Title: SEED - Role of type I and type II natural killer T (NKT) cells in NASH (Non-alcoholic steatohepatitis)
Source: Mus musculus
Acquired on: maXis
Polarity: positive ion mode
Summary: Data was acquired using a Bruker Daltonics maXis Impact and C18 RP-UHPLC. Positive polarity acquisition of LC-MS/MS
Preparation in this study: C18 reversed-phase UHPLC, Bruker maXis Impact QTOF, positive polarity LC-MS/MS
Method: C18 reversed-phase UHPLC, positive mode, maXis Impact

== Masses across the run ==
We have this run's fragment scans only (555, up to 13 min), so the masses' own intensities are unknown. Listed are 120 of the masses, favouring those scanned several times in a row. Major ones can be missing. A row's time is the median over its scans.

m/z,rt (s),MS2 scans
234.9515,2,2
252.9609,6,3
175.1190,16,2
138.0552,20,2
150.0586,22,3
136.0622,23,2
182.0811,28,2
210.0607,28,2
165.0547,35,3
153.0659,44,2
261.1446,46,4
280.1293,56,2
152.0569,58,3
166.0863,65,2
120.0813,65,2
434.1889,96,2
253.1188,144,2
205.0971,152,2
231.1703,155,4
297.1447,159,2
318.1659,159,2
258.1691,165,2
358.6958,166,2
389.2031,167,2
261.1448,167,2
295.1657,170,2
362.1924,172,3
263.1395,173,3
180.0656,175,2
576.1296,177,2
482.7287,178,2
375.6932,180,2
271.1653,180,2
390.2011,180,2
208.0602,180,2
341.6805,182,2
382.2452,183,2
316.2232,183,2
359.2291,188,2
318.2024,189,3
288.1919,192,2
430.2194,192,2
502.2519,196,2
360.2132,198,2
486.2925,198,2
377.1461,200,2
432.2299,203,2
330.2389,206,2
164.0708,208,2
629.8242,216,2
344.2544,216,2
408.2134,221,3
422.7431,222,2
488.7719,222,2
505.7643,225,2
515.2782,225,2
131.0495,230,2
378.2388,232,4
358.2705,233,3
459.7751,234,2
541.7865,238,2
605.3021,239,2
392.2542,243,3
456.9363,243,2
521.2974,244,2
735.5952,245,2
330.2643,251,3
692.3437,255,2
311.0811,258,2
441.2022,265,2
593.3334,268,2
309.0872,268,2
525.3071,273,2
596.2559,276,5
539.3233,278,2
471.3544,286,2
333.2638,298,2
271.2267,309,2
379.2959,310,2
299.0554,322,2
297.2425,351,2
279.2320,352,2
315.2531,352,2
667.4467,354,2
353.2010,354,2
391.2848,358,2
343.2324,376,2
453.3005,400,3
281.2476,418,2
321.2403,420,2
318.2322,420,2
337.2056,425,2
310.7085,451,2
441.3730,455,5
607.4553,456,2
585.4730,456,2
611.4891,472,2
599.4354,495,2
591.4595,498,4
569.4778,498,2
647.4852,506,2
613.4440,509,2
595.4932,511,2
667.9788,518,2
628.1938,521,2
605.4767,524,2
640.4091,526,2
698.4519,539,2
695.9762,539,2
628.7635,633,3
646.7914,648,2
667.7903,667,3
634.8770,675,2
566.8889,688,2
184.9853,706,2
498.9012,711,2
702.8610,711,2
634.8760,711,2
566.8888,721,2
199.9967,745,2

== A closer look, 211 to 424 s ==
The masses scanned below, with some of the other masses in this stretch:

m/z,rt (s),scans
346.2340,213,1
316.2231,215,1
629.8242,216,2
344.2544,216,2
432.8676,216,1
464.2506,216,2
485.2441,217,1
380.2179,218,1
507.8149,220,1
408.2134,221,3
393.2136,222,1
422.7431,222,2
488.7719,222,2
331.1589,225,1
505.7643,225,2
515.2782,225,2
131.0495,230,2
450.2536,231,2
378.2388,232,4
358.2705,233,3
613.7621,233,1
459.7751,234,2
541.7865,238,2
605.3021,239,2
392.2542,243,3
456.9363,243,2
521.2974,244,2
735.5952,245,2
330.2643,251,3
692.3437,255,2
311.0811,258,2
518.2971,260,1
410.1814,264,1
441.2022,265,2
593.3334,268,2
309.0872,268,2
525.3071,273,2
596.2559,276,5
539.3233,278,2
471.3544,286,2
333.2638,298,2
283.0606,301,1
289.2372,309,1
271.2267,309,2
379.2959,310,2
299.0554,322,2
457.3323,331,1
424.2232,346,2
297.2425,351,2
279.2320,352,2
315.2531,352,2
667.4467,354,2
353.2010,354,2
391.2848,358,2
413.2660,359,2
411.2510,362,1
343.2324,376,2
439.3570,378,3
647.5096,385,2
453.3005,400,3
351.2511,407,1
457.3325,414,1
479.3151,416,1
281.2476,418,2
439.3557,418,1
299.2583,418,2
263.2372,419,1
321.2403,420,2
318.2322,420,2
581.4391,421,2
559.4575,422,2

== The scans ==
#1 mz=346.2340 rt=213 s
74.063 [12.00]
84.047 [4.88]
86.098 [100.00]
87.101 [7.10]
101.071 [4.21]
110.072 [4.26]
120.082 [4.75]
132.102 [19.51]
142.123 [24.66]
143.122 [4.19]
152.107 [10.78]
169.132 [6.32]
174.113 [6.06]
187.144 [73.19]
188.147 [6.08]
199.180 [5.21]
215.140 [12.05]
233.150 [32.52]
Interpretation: Composition C16H32N3O5+; not identified further.
Peaks:
  233.150 C10H21N2O4+
  215.140 C10H19N2O3+
  187.144 C9H19N2O2+
  174.113 C8H16NO3+
  152.107 C9H14NO+
  142.123 C8H16NO+
  132.102 C6H14NO2+
  120.082 C8H10N+
  110.072 C5H8N3+
  101.071 C4H9N2O+

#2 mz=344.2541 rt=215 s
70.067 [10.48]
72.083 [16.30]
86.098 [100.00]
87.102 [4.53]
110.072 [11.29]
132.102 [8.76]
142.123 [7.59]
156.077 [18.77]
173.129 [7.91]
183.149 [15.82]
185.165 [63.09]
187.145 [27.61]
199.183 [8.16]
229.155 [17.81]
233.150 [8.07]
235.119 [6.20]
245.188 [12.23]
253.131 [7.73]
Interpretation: Composition C17H34N3O4+; not identified further. Likely class: Polypeptides.
Peaks:
  233.150 C10H21N2O4+
  229.155 C11H21N2O3+
  187.145 C9H19N2O2+
  185.165 C10H21N2O+
  183.149 C10H19N2O+
  173.129 C8H17N2O2+
  156.077 C6H10N3O2+
  142.123 C8H16NO+
  132.102 C6H14NO2+
  110.072 C5H8N3+

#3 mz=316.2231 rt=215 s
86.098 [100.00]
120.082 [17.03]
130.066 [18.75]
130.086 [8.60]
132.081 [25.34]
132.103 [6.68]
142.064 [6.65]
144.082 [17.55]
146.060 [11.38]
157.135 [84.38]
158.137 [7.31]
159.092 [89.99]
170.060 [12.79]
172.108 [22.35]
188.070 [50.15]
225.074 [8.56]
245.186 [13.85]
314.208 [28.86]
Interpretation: Ion C15H30N3O4+, likely [M+H]+ of C15H29N3O4; structure open.
Possible structures for C15H29N3O4 [M+H]+ (probability):
  Leu-Ala-Leu, CC(C)CC(N)C(=O)NC(C)C(=O)NC(CC(C)C)C(=O)O 0.13
  Leu-Ala-Ile, CCC(C)C(NC(=O)C(C)NC(=O)C(N)CC(C)C)C(=O)O 0.04
  Ile-Ala-Leu, CCC(C)C(N)C(=O)NC(C)C(=O)NC(CC(C)C)C(=O)O 0.04
  Ile-Ala-Ile, CCC(C)C(N)C(=O)NC(C)C(=O)NC(C(=O)O)C(C)CC 0.03
  none of these 0.76
Peaks:
  172.108 C7H14N3O2+
  170.060 C11H8NO+
  159.092 C10H11N2+
  157.135 C8H17N2O+
  146.060 C9H8NO+
  132.103 C6H14NO2+
  132.081 C9H10N+
  130.086 C6H12NO2+
  130.066 C9H8N+

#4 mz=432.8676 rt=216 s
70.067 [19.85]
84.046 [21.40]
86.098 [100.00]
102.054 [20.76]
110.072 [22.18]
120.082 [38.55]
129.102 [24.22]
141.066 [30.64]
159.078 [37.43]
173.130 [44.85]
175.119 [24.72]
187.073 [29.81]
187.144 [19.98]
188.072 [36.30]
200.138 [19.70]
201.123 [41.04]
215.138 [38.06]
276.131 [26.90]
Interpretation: By mass alone: 141.066 C6H9N2O2+.

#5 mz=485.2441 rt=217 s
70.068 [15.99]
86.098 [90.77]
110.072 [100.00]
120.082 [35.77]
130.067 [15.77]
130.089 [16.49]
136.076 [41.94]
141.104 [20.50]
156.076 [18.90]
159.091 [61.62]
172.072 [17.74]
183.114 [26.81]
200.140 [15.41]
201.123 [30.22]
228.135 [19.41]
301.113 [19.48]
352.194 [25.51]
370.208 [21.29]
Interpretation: By mass alone: 172.072 C6H10N3O3+, 120.082 C8H10N+, 110.072 C5H8N3+. Commonly read as 120.082 (phenylalanine immonium), 110.072 (histidine immonium), though other structures fit.

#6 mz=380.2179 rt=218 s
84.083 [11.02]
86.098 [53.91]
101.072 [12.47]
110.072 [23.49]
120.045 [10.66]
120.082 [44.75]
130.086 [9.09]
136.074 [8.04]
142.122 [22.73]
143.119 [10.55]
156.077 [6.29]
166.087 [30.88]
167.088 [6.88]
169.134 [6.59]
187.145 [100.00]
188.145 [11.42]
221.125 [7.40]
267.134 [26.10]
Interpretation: [M+H]+ of C19H29N3O5; a weak lead is Thr-Ile-Phe, CCC(C)C(NC(=O)C(N)C(C)O)C(=O)NC(Cc1ccccc1)C(=O)O or something close to it.
Peaks:
  267.134 C13H19N2O4+
  188.145 C13H18N+
  187.145 C9H19N2O2+
  169.134 C9H17N2O+
  166.087 C9H12NO2+
  156.077 C6H10N3O2+
  143.119 C7H15N2O+
  130.086 C6H12NO2+
  120.082 C8H10N+
  120.045 C7H6NO+
  110.072 C5H8N3+
  101.072 C4H9N2O+

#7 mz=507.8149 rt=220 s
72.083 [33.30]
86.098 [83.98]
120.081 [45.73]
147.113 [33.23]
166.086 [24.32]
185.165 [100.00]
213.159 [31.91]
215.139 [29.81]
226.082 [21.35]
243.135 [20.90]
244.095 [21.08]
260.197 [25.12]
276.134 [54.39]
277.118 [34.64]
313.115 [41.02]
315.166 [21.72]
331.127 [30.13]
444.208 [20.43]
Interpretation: By mass alone: 147.113 C6H15N2O2+, 120.081 C8H10N+. Commonly read as 120.081 (phenylalanine immonium), though other structures fit.

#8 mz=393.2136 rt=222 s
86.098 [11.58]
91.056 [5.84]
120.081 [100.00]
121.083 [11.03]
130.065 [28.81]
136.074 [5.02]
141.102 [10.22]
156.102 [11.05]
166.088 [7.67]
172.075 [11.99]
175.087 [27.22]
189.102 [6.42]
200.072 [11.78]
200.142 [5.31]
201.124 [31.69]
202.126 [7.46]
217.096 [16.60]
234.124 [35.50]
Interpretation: [M+H]+ of C19H28N4O5; a weak lead is Asn-Phe-Leu, CC(C)CC(NC(=O)C(Cc1ccccc1)NC(=O)C(N)CC(N)=O)C(=O)O or something close to it. Likely class: Polypeptides.
Possible structures for C19H28N4O5 [M+H]+ (probability):
  Asn-Phe-Leu, CC(C)CC(NC(=O)C(Cc1ccccc1)NC(=O)C(N)CC(N)=O)C(=O)O 0.32
  Asn-Phe-Ile, CCC(C)C(NC(=O)C(Cc1ccccc1)NC(=O)C(N)CC(N)=O)C(=O)O 0.09
  none of these 0.59
Peaks:
  234.124 C12H16N3O2+
  201.124 C9H17N2O3+
  200.072 C12H10NO2+
  189.102 C11H13N2O+
  175.087 C10H11N2O+
  172.075 C11H10NO+
  156.102 C8H14NO2+
  141.102 C7H13N2O+
  130.065 C9H8N+
  120.081 C8H10N+

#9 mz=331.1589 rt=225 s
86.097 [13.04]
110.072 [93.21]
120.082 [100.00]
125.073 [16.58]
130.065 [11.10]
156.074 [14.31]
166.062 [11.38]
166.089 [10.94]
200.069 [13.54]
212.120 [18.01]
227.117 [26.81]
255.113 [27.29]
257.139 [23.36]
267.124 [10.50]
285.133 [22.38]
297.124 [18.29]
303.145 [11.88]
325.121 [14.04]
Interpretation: By mass alone: 130.065 C9H8N+, 120.082 C8H10N+, 110.072 C5H8N3+, 86.097 C5H12N+. Commonly read as 120.082 (phenylalanine immonium), 110.072 (histidine immonium), though other structures fit.

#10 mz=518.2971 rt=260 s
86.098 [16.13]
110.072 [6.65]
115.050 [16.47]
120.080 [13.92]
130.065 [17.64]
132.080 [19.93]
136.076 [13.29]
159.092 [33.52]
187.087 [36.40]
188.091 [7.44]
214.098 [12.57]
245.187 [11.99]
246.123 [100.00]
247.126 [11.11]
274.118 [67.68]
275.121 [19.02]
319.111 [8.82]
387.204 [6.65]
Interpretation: Ion C26H40N5O6+, likely [M+H]+ of C26H39N5O6; structure open.
Peaks:
  387.204 C20H27N4O4+
  274.118 C11H18N2O6+•
  245.187 C12H25N2O3+
  214.098 C12H12N3O+
  187.087 C11H11N2O+
  159.092 C10H11N2+
  136.076 C8H10NO+
  132.080 C9H10N+
  130.065 C9H8N+
  120.080 C8H10N+
  115.050 C4H7N2O2+
  110.072 C5H8N3+

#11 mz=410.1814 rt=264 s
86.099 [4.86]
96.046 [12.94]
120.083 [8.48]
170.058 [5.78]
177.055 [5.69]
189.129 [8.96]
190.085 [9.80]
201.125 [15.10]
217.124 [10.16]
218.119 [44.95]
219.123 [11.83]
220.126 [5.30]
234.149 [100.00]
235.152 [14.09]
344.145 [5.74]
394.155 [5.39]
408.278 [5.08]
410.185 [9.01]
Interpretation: Best ion formula, uncertain: C20H28NO8+.
Peaks:
  410.185 C20H28NO8+ precursor
  234.149 C14H20NO2+
  218.119 C13H16NO2+
  217.124 C14H17O2+
  177.055 C10H9O3+

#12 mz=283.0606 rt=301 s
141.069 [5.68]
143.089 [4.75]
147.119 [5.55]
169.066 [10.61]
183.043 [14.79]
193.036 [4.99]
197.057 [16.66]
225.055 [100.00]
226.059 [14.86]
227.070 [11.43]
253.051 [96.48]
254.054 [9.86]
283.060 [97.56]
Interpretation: Ion C16H11O5+, likely [M+H]+ of C16H10O5; structure open. Likely class: Isoflavonoids.
Possible structures for C16H10O5 [M+H]+ (probability):
  Pseudobaptigenin, O=c1c(-c2ccc3c(c2)OCO3)coc2cc(O)ccc12 0.21
  Dehydromaackiain, Oc1ccc2c(c1)OCc1c-2oc2cc3c(cc12)OCO3 0.06
  none of these 0.73
Peaks:
  283.060 C16H11O5+ precursor
  253.051 C15H9O4+ (loss of CH2O)
  227.070 C14H11O3+ (loss of C2O2)
  225.055 C14H9O3+ (loss of C2H2O2)
  169.066 C12H9O+

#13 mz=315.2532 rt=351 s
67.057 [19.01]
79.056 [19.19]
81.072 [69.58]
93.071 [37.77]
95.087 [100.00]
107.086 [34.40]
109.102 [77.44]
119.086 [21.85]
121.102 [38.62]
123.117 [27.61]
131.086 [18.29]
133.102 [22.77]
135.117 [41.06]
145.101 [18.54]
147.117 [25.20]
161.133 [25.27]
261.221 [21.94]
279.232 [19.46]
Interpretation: Ion C18H35O4+, likely [M+H]+ of C18H34O4; structure open.
Possible structures for C18H34O4 [M+H]+ (probability):
  18-hydroxy-(9,10)-epoxy-octadecanoate, O=C(O)CCCCCCCC1OC1CCCCCCCCO 0.11
  none of these 0.89
Peaks:
  279.232 C18H31O2+ (loss of 2 H2O)
  261.221 C18H29O+ (loss of 3 H2O)
  161.133 C12H17+
  147.117 C11H15+
  145.101 C11H13+
  135.117 C10H15+
  133.102 C10H13+
  131.086 C10H11+
  123.117 C9H15+
  121.102 C9H13+
  119.086 C9H11+
  109.102 C8H13+
  107.086 C8H11+
  95.087 C7H11+

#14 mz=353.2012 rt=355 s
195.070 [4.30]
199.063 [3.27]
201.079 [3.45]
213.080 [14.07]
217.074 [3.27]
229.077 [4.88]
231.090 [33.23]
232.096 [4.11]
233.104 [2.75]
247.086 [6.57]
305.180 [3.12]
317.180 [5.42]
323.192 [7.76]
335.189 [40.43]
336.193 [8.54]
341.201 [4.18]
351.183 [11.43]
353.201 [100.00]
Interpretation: Precursor loses CH2O to 323.192, 2 H2O to 317.180.

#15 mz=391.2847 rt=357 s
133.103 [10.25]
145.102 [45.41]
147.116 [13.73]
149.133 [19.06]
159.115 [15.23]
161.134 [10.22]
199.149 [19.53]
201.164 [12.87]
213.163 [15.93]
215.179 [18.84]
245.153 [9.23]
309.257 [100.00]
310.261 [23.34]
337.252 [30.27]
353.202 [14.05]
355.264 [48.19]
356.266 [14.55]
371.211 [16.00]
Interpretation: 12-Ketolithocholic acid, C24H38O4, [M+H]+, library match (level 2). SMILES CC(CCC(=O)O)C1CCC2C3CCC4CC(O)CCC4(C)C3CC(=O)C12C.
Peaks:
  355.264 C24H35O2+ (loss of 2 H2O)
  309.257 C23H33+
  245.153 C16H21O2+
  201.164 C15H21+
  199.149 C15H19+
  149.133 C11H17+
  147.116 C11H15+
  145.102 C11H13+
  133.103 C10H13+

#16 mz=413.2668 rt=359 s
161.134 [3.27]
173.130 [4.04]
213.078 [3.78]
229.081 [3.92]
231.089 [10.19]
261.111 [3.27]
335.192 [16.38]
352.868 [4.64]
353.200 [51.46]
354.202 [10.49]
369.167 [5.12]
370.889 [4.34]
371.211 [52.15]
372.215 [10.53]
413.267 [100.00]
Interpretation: Comes out with scan 15, and together they fit one molecule, C24H38O4, as [M+H]+ there and [M+Na]+ here. The ion is then C24H38NaO4+.

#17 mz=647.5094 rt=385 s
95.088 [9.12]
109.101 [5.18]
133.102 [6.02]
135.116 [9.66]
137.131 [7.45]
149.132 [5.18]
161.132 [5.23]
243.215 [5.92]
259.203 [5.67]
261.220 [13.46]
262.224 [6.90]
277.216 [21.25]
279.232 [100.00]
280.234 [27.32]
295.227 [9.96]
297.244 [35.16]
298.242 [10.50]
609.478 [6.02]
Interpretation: Best ion formula, uncertain: C36H71O9+.
Peaks:
  297.244 C18H33O3+
  295.227 C18H31O3+
  279.232 C18H31O2+
  277.216 C18H29O2+
  161.132 C12H17+
  149.132 C11H17+
  133.102 C10H13+
  109.101 C8H13+

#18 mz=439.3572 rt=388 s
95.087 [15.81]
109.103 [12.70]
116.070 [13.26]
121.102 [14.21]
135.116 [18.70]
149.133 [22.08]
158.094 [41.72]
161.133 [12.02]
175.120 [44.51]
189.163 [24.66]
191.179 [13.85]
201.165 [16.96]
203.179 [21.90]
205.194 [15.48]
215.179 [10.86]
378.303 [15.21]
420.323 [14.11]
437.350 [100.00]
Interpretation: Composition C30H47O2+; not identified further. This scan alone may not settle the call. Some main peaks are unassigned, so the spectrum may be mixed.

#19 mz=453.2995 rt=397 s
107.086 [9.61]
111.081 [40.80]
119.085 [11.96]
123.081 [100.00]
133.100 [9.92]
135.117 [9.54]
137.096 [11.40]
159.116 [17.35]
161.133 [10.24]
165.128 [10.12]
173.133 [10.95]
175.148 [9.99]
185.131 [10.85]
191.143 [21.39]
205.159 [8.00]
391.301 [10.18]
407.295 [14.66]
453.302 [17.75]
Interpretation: Ion C29H41O4+, likely [M+H]+ of C29H40O4; structure open.
Peaks:
  453.302 C29H41O4+ precursor
  407.295 C28H39O2+ (loss of CH2O2)
  391.301 C28H39O+ (loss of CH2O3)
  205.159 C14H21O+
  191.143 C13H19O+
  175.148 C13H19+
  173.133 C13H17+
  165.128 C11H17O+
  161.133 C12H17+
  137.096 C9H13O+
  135.117 C10H15+
  123.081 C8H11O+
  119.085 C9H11+
  111.081 C7H11O+
  107.086 C8H11+

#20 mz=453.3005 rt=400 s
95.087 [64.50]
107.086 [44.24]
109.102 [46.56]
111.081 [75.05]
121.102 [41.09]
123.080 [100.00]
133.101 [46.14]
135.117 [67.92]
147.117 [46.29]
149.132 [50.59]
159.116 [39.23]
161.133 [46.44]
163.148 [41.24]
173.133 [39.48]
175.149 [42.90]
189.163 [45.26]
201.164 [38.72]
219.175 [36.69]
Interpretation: Best ion formula, uncertain: C29H41O4+.
Peaks:
  219.175 C15H23O+
  201.164 C15H21+
  175.149 C13H19+
  173.133 C13H17+
  163.148 C12H19+
  161.133 C12H17+
  159.116 C12H15+
  149.132 C11H17+
  147.117 C11H15+
  135.117 C10H15+
  133.101 C10H13+
  123.080 C8H11O+
  121.102 C9H13+
  111.081 C7H11O+
  109.102 C8H13+
  107.086 C8H11+

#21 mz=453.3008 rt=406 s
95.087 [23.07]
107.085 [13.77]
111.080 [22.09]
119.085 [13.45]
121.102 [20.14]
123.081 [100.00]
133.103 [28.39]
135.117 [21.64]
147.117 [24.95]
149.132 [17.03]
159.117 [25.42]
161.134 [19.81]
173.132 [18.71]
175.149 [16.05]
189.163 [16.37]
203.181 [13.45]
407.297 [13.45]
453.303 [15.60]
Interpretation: Ion C29H41O4+, likely [M+H]+ of C29H40O4; structure open. This scan alone may not settle the call.
Peaks:
  407.297 C28H39O2+ (loss of CH2O2)
  175.149 C13H19+
  159.117 C12H15+
  147.117 C11H15+
  135.117 C10H15+
  133.103 C10H13+
  123.081 C8H11O+
  121.102 C9H13+
  111.080 C7H11O+
  107.085 C8H11+
  95.087 C7H11+

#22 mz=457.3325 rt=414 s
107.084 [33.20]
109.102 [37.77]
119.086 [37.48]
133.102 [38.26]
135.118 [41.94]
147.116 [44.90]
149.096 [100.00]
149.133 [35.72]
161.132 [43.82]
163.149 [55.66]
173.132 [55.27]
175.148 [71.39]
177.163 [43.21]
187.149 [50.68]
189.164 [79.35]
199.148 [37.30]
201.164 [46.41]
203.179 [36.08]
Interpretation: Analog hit: a known compound | CC(CCC(O)C(C)C(=O)O)C1CCC2C3C(O)CC4CC(O)CCC4(C)C3CCC12C | [M+H-2H2O]+ | delta +42.0106 | +C2H2O. That gives C29H45O4+. The link is tentative.
Peaks:
  201.164 C15H21+
  199.148 C15H19+
  189.164 C14H21+
  187.149 C14H19+
  177.163 C13H21+
  175.148 C13H19+
  173.132 C13H17+
  163.149 C12H19+
  161.132 C12H17+
  149.133 C11H17+
  149.096 C10H13O+
  135.118 C10H15+
  133.102 C10H13+
  119.086 C9H11+
  109.102 C8H13+

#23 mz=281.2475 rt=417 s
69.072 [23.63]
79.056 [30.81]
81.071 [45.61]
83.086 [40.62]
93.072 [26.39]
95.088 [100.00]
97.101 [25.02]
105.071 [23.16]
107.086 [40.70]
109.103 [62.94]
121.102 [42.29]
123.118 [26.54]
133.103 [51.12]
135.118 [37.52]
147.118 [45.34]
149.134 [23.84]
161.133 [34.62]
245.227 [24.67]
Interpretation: Composition C18H33O2+; not identified further.

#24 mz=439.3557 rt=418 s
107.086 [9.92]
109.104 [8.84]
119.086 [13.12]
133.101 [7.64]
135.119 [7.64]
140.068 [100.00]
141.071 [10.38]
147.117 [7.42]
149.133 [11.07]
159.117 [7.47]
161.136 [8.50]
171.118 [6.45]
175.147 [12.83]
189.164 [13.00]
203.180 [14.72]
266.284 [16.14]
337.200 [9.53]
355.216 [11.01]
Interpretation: By mass alone: 171.118 C13H15+, 149.133 C11H17+, 147.117 C11H15+, 119.086 C9H11+, 107.086 C8H11+.

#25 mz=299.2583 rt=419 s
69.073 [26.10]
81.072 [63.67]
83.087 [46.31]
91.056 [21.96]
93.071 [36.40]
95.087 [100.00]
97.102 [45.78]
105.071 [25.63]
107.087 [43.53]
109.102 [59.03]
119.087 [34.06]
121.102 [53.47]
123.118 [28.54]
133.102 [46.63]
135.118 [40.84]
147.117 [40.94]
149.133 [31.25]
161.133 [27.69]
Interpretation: A weak lead: FA 18:1;O, C18H34O3, [M+H]+.
Peaks:
  161.133 C12H17+
  149.133 C11H17+
  147.117 C11H15+
  135.118 C10H15+
  133.102 C10H13+
  123.118 C9H15+
  121.102 C9H13+
  119.087 C9H11+
  109.102 C8H13+
  107.087 C8H11+
  105.071 C8H9+
  97.102 C7H13+
  95.087 C7H11+
  93.071 C7H9+

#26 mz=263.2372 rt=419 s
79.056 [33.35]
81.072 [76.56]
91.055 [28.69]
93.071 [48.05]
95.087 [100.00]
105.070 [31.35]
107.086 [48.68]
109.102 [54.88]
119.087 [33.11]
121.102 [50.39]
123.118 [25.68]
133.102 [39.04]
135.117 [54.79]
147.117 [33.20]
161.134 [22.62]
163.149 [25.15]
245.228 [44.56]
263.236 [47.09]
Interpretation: Comes out with scan 25, and the two masses fit one molecule, C18H34O3, as [M+H]+ there and [M+H-2H2O]+ here. So this ion is probably C18H31O+.
Peaks:
  263.236 C18H31O+ precursor
  245.228 C18H29+ (loss of H2O)
  163.149 C12H19+
  161.134 C12H17+
  147.117 C11H15+
  135.117 C10H15+
  133.102 C10H13+
  123.118 C9H15+
  121.102 C9H13+
  119.087 C9H11+
  109.102 C8H13+
  107.086 C8H11+
  105.070 C8H9+
  95.087 C7H11+
  91.055 C7H7+

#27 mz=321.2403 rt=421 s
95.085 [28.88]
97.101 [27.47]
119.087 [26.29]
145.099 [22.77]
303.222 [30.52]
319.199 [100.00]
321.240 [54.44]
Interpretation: Elutes with scan 25, and the two masses fit one molecule, C18H34O3, as [M+H]+ there and [M+Na]+ here. The ion is then C18H34NaO3+.

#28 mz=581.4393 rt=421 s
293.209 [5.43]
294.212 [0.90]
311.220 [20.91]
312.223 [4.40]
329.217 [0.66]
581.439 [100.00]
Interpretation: Ion C32H62NaO7+, likely [M+Na]+ of C32H62O7; structure open.
Peaks:
  581.439 C32H62NaO7+ precursor
  311.220 C16H32NaO4+
  293.209 C16H30NaO3+

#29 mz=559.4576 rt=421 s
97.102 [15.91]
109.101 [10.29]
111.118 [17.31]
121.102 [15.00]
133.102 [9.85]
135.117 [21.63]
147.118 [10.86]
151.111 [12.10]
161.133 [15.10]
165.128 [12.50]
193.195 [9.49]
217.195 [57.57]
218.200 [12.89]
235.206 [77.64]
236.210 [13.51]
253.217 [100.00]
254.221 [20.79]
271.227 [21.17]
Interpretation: Comes out with scan 28, and together they fit one molecule, C32H62O7, as [M+Na]+ there and [M+H]+ here. So this ion is probably C32H63O7+.
Possible structures for C32H62O7 [M+H]+ (probability):
  O=C(O)CCCCCCCCC(O)CCCCCCOC(=O)CCCCCCCCC(O)CCCCCCO 0.07
  O=C(O)CCCCCCCCC(CCCCCCO)OC(=O)CCCCCCCCC(O)CCCCCCO 0.06
  none of these 0.87
Peaks:
  271.227 C16H31O3+
  253.217 C16H29O2+
  235.206 C16H27O+
  217.195 C16H25+
  193.195 C14H25+
  165.128 C11H17O+
  161.133 C12H17+
  151.111 C10H15O+
  147.118 C11H15+
  135.117 C10H15+
  133.102 C10H13+
  121.102 C9H13+
  111.118 C8H15+
  109.101 C8H13+
  97.102 C7H13+

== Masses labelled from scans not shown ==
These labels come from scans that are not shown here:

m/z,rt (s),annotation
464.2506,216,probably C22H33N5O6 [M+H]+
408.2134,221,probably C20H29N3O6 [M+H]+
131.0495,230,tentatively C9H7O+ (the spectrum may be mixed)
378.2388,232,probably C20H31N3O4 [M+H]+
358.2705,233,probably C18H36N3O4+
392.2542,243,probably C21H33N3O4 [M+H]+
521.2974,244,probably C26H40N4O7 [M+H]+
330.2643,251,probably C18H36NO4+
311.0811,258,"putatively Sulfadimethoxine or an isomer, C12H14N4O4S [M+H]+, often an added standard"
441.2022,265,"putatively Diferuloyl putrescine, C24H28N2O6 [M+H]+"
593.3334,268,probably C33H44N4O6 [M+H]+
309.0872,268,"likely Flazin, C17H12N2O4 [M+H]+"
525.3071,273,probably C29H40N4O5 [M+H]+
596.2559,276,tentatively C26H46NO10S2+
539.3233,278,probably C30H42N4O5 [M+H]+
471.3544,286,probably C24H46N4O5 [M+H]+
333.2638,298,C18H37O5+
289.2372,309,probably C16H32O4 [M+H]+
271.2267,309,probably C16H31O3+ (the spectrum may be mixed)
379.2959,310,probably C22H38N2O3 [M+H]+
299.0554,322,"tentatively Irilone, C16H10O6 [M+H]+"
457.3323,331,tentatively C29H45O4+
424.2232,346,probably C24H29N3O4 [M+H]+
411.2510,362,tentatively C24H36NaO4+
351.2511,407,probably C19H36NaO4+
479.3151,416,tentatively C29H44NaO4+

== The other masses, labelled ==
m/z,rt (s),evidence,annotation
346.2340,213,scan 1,C16H32N3O5+
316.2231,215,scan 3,probably C15H29N3O4 [M+H]+
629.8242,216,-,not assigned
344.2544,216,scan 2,C17H34N3O4+
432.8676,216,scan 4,not assigned
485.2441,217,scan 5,not assigned
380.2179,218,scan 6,"tentatively Thr-Ile-Phe or an isomer, C19H29N3O5 [M+H]+"
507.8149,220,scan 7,not assigned
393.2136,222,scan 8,"tentatively Asn-Phe-Leu or an isomer, C19H28N4O5 [M+H]+"
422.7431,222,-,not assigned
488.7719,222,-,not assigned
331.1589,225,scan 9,not assigned
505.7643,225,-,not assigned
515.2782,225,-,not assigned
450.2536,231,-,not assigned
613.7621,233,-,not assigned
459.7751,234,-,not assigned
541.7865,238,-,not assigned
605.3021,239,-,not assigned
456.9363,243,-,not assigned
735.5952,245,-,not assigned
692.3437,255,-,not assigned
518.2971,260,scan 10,probably C26H39N5O6 [M+H]+
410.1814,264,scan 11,tentatively C20H28NO8+
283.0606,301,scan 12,probably C16H10O5 [M+H]+
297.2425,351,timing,probably [M+H-H2O]+ of the molecule that gives 315.2531 (C18H34O4)
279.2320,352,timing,probably [M+H-2H2O]+ of the molecule that gives 315.2531 (C18H34O4)
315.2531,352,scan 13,probably C18H34O4 [M+H]+
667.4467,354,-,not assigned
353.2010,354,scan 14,not assigned
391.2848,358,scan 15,"putatively 12-Ketolithocholic acid, C24H38O4 [M+H]+"
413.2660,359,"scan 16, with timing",probably [M+Na]+ of the molecule that gives 391.2848 (putatively 12-Ketolithocholic acid)
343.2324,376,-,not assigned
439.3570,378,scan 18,probably C30H47O2+ (the spectrum may be mixed)
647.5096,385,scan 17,tentatively C36H71O9+
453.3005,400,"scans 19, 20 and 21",probably C29H40O4 [M+H]+
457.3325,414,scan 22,C29H45O4+
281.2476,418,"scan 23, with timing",probably [M+H-H2O]+ of the molecule that gives 299.2583 (tentatively FA 18:1;O)
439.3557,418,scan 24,not assigned
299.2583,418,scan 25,"tentatively FA 18:1;O, C18H34O3 [M+H]+"
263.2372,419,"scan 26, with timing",probably [M+H-2H2O]+ of the molecule that gives 299.2583 (tentatively FA 18:1;O)
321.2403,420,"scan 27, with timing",probably [M+Na]+ of the molecule that gives 299.2583 (tentatively FA 18:1;O)
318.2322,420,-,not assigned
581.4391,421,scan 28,probably C32H62O7 [M+Na]+
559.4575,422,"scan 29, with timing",probably [M+H]+ of the molecule that gives 581.4391 (C32H62O7)

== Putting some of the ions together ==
- At 352 s, 3 masses probably come from one molecule, C18H34O4: 315.2531 [M+H]+, 297.2425 [M+H-H2O]+ and 279.2320 [M+H-2H2O]+.
- At 358 s, 2 masses probably come from one molecule, putatively 12-Ketolithocholic acid (C24H38O4): 391.2848 [M+H]+ and 413.2660 [M+Na]+.
- At 418 s, 4 masses probably come from one molecule, tentatively FA 18:1;O (C18H34O3): 299.2583 [M+H]+, 321.2403 [M+Na]+, 281.2476 [M+H-H2O]+ and 263.2372 [M+H-2H2O]+.
- At 421 s, 2 masses probably come from one molecule, C32H62O7: 581.4391 [M+Na]+ and 559.4575 [M+H]+.